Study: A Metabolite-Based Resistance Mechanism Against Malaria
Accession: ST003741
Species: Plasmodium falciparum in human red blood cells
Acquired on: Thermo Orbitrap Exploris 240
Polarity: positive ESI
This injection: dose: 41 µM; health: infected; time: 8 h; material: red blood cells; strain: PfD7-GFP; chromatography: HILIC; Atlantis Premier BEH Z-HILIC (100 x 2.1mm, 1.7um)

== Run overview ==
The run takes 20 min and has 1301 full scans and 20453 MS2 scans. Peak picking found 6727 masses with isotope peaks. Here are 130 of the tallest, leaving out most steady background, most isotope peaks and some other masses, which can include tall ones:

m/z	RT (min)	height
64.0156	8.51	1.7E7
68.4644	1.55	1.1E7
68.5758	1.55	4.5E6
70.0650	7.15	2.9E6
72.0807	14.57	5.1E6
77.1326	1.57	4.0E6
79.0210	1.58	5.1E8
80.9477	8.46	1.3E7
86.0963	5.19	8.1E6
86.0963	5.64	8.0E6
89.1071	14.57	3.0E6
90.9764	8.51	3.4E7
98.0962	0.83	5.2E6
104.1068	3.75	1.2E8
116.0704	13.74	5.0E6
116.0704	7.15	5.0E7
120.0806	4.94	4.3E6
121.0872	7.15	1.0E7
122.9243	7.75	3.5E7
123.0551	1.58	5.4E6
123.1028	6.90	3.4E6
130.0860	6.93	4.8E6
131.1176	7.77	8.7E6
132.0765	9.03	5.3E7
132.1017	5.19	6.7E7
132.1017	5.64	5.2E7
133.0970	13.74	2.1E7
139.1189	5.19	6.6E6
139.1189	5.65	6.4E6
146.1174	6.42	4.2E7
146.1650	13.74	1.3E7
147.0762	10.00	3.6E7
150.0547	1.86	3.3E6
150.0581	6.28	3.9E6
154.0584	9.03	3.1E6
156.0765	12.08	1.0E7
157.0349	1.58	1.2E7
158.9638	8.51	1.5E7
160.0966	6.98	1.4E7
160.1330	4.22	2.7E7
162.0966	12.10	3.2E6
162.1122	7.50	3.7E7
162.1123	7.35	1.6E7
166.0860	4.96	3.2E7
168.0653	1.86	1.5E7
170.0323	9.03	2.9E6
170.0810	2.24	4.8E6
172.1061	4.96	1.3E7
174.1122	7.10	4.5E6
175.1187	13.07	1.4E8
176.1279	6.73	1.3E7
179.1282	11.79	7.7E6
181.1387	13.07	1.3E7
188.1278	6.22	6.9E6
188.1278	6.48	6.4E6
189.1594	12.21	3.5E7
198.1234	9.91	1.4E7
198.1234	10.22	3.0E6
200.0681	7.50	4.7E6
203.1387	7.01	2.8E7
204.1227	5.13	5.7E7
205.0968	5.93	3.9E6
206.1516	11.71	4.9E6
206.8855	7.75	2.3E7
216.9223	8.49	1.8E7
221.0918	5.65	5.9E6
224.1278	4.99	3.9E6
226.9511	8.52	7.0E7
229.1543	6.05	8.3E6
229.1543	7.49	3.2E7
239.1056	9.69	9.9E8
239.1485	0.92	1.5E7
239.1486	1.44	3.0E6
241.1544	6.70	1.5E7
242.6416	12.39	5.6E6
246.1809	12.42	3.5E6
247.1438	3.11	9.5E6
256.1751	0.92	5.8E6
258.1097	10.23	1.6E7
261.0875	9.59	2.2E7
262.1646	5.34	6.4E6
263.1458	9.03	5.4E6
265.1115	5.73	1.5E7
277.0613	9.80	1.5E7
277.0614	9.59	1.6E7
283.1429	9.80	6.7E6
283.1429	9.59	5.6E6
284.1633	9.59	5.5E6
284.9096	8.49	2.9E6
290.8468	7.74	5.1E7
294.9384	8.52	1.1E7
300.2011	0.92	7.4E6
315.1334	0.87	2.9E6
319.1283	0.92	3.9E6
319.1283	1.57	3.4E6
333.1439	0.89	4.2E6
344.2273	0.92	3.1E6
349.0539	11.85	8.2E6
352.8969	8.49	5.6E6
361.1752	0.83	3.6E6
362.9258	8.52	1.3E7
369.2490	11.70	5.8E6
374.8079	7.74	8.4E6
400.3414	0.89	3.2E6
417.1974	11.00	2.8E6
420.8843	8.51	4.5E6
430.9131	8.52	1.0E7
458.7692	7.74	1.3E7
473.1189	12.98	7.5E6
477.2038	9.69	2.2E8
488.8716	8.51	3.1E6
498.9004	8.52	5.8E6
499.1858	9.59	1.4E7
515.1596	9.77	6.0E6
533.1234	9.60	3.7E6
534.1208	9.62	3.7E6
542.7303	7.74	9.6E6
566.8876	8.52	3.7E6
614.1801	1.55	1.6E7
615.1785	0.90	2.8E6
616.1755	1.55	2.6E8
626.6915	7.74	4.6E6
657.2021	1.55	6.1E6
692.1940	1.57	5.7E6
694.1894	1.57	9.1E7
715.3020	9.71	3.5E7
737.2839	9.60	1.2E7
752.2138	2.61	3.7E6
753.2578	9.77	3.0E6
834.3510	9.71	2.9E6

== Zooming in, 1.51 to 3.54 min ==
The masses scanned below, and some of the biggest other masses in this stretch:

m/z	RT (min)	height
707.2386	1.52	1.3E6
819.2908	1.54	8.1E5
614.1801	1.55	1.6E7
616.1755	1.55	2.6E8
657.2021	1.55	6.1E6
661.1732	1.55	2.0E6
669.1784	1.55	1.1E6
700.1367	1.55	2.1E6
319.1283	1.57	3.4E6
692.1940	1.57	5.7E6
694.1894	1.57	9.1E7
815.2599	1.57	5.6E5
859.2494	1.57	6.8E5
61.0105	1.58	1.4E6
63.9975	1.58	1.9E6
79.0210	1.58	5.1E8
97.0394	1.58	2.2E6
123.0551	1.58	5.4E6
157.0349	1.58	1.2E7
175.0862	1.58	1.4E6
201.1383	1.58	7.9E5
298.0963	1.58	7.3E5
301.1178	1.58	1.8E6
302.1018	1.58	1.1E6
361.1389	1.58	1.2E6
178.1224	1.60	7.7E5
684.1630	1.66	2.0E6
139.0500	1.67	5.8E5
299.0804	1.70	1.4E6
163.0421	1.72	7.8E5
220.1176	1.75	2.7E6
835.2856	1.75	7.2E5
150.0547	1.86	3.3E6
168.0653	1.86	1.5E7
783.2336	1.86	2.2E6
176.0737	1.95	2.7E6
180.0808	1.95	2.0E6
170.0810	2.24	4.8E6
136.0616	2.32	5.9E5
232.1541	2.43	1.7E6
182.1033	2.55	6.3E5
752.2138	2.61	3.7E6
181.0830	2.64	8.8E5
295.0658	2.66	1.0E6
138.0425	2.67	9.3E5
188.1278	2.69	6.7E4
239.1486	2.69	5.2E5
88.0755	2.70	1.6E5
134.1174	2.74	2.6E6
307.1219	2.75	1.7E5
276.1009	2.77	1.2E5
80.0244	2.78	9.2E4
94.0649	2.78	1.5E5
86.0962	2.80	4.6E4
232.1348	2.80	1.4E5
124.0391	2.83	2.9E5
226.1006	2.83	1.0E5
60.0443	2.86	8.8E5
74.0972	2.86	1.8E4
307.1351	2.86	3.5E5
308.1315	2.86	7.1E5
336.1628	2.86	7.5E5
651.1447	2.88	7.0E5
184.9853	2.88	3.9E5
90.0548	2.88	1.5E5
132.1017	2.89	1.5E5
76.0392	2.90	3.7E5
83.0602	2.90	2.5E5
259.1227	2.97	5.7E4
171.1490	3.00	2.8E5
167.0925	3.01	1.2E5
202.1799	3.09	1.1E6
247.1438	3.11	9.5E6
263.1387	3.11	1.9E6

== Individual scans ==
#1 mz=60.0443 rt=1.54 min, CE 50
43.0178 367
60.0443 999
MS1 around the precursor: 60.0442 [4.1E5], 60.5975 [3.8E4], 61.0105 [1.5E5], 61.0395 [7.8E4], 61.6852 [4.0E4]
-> The ion is C2H6NO+. Likely class: Carboximidic acids and derivatives.
Peak assignments:
- 43.0178: C2H3O+ loss of NH3
- 60.0443: precursor

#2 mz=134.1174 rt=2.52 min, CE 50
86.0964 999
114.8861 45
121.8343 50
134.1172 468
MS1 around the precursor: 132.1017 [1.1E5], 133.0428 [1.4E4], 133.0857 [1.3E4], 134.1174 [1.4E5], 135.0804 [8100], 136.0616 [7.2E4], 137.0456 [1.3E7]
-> Likely formula C6H15NO2 ([M+H]+, ion C6H16NO2+).
Peak assignments:
- 86.0964: C5H12N+ loss of CH4O2
- 134.1172: precursor

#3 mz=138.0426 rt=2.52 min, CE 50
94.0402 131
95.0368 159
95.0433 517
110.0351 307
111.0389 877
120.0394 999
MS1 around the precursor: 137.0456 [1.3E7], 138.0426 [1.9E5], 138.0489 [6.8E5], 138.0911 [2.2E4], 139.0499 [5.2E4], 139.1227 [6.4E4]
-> Unassigned. The spectrum may be mixed.

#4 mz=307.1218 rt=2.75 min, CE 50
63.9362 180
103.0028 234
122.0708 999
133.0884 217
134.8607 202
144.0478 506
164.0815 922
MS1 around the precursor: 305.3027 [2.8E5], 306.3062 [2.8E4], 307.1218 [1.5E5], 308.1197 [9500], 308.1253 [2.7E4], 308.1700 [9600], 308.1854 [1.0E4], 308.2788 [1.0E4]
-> Likely formula C14H19N4O2S ([M]+, ion C14H19N4O2S+). Likely class: Diazines.
Peak assignments:
- 122.0708: C6H8N3+ loss of C8H11NO2S
- 144.0478: C6H10NOS+ loss of C8H9N3O
- 164.0815: C8H10N3O+ loss of C6H9NOS
Structure candidates for C14H19N4O2S [M]+, most likely first:
- CC(=O)Nc1nc(C)ncc1C[n+]1csc(CCO)c1C (in silico) (0.20)
- CC(=O)OCCc1sc[n+](Cc2cnc(C)nc2N)c1C (0.09)
- CC(=O)Nc1ccc(C[n+]2csc(CCO)c2C)c(N)n1 (0.03)
- not listed (0.68)

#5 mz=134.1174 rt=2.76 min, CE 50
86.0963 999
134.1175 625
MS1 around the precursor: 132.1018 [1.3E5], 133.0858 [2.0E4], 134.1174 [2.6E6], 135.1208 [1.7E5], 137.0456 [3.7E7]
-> The ion is C6H16NO2+. Likely class: Organonitrogen compounds.
Peak assignments:
- 86.0963: C5H12N+ loss of CH4O2
- 134.1175: precursor

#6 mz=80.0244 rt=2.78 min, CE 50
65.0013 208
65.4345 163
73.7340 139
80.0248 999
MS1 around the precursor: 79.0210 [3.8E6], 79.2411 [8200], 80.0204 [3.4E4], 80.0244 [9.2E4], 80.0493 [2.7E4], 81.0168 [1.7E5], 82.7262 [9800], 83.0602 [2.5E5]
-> The ion is C2H7OS+. The selected precursor is its M+1 isotope peak.

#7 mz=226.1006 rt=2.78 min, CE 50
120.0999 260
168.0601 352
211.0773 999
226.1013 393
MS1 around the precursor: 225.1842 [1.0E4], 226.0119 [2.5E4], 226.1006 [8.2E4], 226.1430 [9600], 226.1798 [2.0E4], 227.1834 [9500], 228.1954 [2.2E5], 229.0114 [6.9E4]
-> Best ion formula, uncertain: C10H16N3OS+.
Peak assignments:
- 168.0601: C9H12OS+•
- 211.0773: C9H13N3OS+•
- 226.1013: precursor
Structure candidates for C10H15N3OS [M+H]+, most likely first:
- 4-(2-methyl-6-methylsulfanylpyrimidin-4-yl)morpholine, CSc1cc(N2CCOCC2)nc(C)n1 (0.10)
- not listed (0.90)

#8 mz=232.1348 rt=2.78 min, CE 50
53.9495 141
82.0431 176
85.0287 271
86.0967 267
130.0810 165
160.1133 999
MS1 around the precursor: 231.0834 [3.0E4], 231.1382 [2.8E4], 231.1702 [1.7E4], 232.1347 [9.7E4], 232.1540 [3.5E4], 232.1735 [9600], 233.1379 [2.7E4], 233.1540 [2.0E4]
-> No confident match or formula.

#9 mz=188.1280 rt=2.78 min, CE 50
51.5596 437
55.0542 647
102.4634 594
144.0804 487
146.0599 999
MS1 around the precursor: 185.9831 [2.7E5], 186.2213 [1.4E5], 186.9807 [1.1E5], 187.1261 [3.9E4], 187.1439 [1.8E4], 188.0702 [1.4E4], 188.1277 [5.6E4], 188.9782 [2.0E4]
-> Best ion formula, uncertain: C9H18NO3+. Much of the strong signal is not assigned to this ion.

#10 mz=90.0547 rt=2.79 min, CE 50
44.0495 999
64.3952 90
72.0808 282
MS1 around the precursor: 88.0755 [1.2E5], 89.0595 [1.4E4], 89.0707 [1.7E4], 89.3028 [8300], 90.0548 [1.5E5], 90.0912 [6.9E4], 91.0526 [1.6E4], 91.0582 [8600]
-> [M+H]+ of C3H7NO2; best candidate, uncertain: Alanine, CC(N)C(=O)O. Likely class: Carboxylic acids and derivatives.
Peak assignments:
- 44.0495: C2H6N+ loss of CH2O2
Structure candidates for C3H7NO2 [M+H]+, most likely first:
- Alanine, CC(N)C(=O)O (0.51)
- Sarcosine, CNCC(=O)O (0.13)
- not listed (0.36)

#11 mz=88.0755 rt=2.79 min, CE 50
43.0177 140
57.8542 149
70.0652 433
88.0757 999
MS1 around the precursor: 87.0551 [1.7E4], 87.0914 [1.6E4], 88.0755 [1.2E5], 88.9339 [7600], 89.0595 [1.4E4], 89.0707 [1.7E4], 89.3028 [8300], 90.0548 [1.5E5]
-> Likely formula C4H9NO ([M+H]+, ion C4H10NO+).
Peak assignments:
- 43.0177: C2H3O+ loss of C2H7N
- 70.0652: C4H8N+ loss of H2O
- 88.0757: precursor
Structure candidates for C4H9NO [M+H]+, most likely first:
- Dimethylacetamide, CC(=O)N(C)C (0.24)
- 3-aminobutan-2-one, CC(=O)C(C)N (0.07)
- pyrrolidin-3-ol, OC1CCNC1 (0.04)
- 2-(1-Aziridinyl)ethanol, OCCN1CC1 (0.03)
- not listed (0.62)

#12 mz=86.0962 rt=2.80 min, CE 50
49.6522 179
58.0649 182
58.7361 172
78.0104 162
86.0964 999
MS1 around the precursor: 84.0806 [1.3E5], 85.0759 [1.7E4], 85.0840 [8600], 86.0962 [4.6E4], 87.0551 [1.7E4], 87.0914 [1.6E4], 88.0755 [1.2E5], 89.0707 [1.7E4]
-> The ion is C5H12N+. This scan alone may not settle the call.

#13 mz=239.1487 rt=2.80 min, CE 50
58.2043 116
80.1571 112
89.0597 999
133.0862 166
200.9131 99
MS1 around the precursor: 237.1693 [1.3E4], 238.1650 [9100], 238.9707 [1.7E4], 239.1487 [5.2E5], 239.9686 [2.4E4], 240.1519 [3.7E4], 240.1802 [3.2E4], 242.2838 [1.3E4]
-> [M+H]+ of C10H22O6; best candidate, uncertain: pentaethylene glycol, OCCOCCOCCOCCOCCO.
Peak assignments:
- 89.0597: C4H9O2+ loss of C6H14O4
- 133.0862: C6H13O3+ loss of C4H10O3
Structure candidates for C10H22O6 [M+H]+, most likely first:
- pentaethylene glycol, OCCOCCOCCOCCOCCO (0.52)
- not listed (0.48)

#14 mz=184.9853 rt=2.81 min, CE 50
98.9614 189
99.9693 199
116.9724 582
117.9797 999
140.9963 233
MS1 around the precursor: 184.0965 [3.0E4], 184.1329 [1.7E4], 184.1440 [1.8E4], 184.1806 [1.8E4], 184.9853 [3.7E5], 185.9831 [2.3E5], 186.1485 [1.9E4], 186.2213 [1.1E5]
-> Reads as inorganic or metal-containing ion.

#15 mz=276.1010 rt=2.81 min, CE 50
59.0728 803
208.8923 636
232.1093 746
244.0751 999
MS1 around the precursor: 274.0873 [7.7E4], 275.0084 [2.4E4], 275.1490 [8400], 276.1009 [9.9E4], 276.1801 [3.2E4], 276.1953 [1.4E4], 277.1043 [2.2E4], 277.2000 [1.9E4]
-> Best ion formula, uncertain: C10H18N3O4S+. This scan alone may not settle the call.
Peak assignments:
- 244.0751: C9H14N3O3S+ loss of CH4O

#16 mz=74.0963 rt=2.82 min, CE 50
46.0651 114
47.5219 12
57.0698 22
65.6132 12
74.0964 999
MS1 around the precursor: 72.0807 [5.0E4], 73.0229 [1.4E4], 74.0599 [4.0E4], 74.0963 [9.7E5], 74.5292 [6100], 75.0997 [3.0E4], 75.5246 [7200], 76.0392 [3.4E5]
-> The ion is C4H12N+. Likely class: Organonitrogen compounds. May be an in-source fragment.
Peak assignments:
- 46.0651: C2H8N+ loss of C2H4
- 57.0698: C4H9+ loss of NH3
- 74.0964: precursor

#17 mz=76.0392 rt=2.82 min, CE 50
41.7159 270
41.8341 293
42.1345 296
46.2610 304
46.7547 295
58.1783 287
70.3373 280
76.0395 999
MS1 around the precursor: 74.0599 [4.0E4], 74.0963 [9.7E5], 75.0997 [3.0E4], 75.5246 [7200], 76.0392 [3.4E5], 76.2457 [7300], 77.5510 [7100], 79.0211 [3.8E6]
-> Best ion formula, uncertain: C2H6NO2+. This scan alone may not settle the call. Much of the strong signal is not assigned to this ion.

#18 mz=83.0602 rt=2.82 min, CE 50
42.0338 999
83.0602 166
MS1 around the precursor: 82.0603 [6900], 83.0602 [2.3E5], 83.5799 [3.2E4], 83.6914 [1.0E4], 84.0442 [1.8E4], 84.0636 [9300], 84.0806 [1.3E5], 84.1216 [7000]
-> The ion is C4H7N2+. This scan alone may not settle the call.
Peak assignments:
- 42.0338: C2H4N+ loss of C2H3N
- 83.0602: precursor

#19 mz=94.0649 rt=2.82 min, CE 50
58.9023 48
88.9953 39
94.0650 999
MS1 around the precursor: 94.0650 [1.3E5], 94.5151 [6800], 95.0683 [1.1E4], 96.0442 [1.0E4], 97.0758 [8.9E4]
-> The ion is C6H8N+. This scan alone may not settle the call.

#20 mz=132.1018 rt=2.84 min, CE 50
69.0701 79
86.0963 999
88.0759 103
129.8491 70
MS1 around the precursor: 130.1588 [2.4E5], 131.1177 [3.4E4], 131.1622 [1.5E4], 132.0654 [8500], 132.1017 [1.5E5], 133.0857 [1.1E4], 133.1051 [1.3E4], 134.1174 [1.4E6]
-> Likely formula C6H13NO2 ([M+H]+, ion C6H14NO2+). Likely class: Carboxylic acids and derivatives.
Peak assignments:
- 69.0701: C5H9+ loss of CH5NO2
- 86.0963: C5H12N+ loss of CH2O2
- 88.0759: C4H10NO+ loss of C2H4O

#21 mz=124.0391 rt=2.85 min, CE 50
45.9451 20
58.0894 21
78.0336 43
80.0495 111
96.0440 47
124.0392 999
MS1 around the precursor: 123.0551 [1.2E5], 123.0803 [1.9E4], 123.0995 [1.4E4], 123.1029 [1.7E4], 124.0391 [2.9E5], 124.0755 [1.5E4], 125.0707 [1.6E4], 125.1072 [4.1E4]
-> The ion is C6H6NO2+. May be an in-source fragment.
Peak assignments:
- 78.0336: C5H4N+ loss of CH2O2
- 80.0495: C5H6N+ loss of CO2
- 96.0440: C5H6NO+ loss of CO
- 124.0392: precursor

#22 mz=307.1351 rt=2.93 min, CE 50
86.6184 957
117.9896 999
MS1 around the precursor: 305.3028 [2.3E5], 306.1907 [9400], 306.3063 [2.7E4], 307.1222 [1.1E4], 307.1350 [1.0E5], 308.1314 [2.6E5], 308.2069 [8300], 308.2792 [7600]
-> Best ion formula, uncertain: C11H24NaO8+. This ion alone may not settle the call.

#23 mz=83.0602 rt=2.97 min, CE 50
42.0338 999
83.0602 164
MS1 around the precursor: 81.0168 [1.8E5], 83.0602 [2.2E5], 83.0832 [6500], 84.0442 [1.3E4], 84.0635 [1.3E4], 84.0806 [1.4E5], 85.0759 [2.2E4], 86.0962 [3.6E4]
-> The ion is C4H7N2+.
Peak assignments:
- 42.0338: C2H4N+ loss of C2H3N
- 83.0602: precursor

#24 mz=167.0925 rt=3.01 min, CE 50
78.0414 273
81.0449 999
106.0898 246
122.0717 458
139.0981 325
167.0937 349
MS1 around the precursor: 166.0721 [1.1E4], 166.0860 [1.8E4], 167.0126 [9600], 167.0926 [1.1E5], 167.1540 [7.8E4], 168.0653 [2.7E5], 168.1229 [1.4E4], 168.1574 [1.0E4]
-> Likely formula C7H10N4O ([M+H]+, ion C7H11N4O+).
Peak assignments:
- 81.0449: C4H5N2+ loss of C3H6N2O
- 122.0717: C6H8N3+ loss of CH3NO
- 139.0981: C6H11N4+ loss of CO
- 167.0937: precursor
Structure candidates for C7H10N4O [M+H]+, most likely first:
- 4-amino-5-formamidomethyl-2-methylpyrimidine, Cc1ncc(CNC=O)c(N)n1 (0.44)
- Cc1cnc(CNC=O)nc1N (in silico) (0.06)
- 4-amino-6-ethylpyrimidine-5-carboxamide, CCc1ncnc(N)c1C(N)=O (0.03)
- not listed (0.47)

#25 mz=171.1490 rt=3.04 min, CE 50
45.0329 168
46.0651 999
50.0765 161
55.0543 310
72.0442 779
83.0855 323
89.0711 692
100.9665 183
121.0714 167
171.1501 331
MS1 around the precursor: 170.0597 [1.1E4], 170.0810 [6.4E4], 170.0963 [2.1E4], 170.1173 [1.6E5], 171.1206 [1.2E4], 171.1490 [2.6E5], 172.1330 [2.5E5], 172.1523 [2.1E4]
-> [M+H]+ of C9H18N2O: 3-Cyclohexyl-1,1-dimethylurea, CN(C)C(=O)NC1CCCCC1. Likely class: Organic carbonic acids and derivatives.
Peak assignments:
- 45.0329: C2H5O+ loss of C7H14N2
- 46.0651: C2H8N+ loss of C7H11NO
- 55.0543: C4H7+ loss of C5H12N2O
- 72.0442: C3H6NO+ loss of C6H13N
- 83.0855: C6H11+ loss of C3H8N2O
- 89.0711: C3H9N2O+ loss of C6H10
- 171.1501: precursor
Structure candidates for C9H18N2O [M+H]+, most likely first:
- 3-Cyclohexyl-1,1-dimethylurea, CN(C)C(=O)NC1CCCCC1 (0.91)
- not listed (0.09)

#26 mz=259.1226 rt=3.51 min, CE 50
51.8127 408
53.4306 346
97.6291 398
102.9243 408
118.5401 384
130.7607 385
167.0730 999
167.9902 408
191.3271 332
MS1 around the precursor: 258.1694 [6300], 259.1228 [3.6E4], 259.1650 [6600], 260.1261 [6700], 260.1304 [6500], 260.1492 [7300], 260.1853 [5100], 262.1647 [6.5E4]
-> Best ion formula, uncertain: C18H15N2+. Much of the strong signal is not assigned to this ion.

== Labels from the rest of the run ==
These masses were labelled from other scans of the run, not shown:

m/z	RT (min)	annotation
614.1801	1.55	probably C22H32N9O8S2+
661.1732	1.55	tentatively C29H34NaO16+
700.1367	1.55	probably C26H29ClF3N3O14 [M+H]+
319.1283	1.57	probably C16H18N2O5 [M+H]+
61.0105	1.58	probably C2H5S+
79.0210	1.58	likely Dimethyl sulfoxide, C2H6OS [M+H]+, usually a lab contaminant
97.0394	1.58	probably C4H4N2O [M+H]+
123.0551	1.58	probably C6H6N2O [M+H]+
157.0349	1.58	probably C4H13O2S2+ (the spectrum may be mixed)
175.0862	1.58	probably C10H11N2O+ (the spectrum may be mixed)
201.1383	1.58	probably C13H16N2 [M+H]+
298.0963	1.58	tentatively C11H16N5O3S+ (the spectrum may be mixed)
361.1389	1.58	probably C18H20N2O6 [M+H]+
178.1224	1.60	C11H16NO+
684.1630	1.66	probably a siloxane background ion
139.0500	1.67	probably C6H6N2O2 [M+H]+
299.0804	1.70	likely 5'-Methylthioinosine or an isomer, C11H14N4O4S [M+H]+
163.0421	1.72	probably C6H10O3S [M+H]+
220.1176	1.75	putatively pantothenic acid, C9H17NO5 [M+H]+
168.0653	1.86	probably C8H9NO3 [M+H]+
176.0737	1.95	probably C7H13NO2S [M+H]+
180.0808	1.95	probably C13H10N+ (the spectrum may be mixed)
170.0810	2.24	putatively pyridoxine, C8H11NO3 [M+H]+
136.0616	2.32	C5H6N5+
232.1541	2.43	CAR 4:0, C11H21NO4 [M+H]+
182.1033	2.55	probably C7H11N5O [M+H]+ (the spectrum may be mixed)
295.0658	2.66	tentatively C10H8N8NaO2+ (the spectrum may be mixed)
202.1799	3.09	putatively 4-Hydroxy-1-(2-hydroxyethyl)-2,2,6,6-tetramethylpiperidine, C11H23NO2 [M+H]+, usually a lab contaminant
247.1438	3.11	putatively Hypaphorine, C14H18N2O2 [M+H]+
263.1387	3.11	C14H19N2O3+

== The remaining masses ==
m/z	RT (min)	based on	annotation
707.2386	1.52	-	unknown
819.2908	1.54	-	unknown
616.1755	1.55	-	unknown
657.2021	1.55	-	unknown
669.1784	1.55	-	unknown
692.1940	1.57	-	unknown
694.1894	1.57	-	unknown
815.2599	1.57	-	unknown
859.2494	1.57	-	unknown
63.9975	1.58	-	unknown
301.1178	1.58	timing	probably [M+H-H2O]+ of the molecule that gives 319.1283 (C16H18N2O5)
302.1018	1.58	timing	probably [M+H-NH3]+ of the molecule that gives 319.1283 (C16H18N2O5)
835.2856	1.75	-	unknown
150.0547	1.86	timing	probably [M+H-H2O]+ of the molecule that gives 168.0653 (C8H9NO3)
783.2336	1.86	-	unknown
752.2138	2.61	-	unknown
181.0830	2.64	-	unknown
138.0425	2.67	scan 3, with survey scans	probably an isotope peak of 137.0456
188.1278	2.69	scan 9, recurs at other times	tentatively C9H18NO3+ (the spectrum may be mixed) (perhaps background, or a peak's tail)
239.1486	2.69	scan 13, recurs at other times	tentatively pentaethylene glycol, C10H22O6 [M+H]+, usually a lab contaminant (perhaps background, or a peak's tail)
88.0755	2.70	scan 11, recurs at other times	probably C4H9NO [M+H]+ (perhaps background, or a peak's tail)
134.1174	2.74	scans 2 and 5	probably C6H15NO2 [M+H]+
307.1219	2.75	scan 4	probably C14H19N4O2S [M]+
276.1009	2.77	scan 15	tentatively C10H18N3O4S+
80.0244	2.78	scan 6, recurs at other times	perhaps an isotope peak of C2H7OS+ (perhaps background, or a peak's tail)
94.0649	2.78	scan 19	probably C6H8N+
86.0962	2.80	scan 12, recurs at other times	probably C5H12N+ (perhaps background, or a peak's tail)
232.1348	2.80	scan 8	unknown
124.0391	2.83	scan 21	C6H6NO2+
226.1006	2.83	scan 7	tentatively C10H16N3OS+
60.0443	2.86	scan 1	C2H6NO+
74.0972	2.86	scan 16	C4H12N+
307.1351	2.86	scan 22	tentatively C11H24NaO8+
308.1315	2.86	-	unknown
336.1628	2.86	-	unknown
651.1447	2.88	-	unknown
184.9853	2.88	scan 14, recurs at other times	probably an inorganic or metal-containing ion (perhaps background, or a peak's tail)
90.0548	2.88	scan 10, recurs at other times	tentatively Alanine, C3H7NO2 [M+H]+ (perhaps background, or a peak's tail)
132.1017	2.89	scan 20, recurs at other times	probably C6H13NO2 [M+H]+ (perhaps background, or a peak's tail)
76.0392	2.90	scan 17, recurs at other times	tentatively C2H6NO2+ (the spectrum may be mixed) (perhaps background, or a peak's tail)
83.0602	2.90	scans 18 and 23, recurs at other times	probably C4H7N2+ (perhaps background, or a peak's tail)
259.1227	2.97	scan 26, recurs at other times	tentatively C18H15N2+ (the spectrum may be mixed) (perhaps background, or a peak's tail)
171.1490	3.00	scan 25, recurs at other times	3-Cyclohexyl-1,1-dimethylurea, C9H18N2O [M+H]+ (perhaps background, or a peak's tail)
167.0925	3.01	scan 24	probably C7H10N4O [M+H]+

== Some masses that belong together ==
- At 1.57 min, 3 masses probably come from one molecule, C16H18N2O5: 319.1283 [M+H]+, 301.1178 [M+H-H2O]+ and 302.1018 [M+H-NH3]+.
- At 1.86 min, 2 masses probably come from one molecule, C8H9NO3: 168.0653 [M+H]+ and 150.0547 [M+H-H2O]+.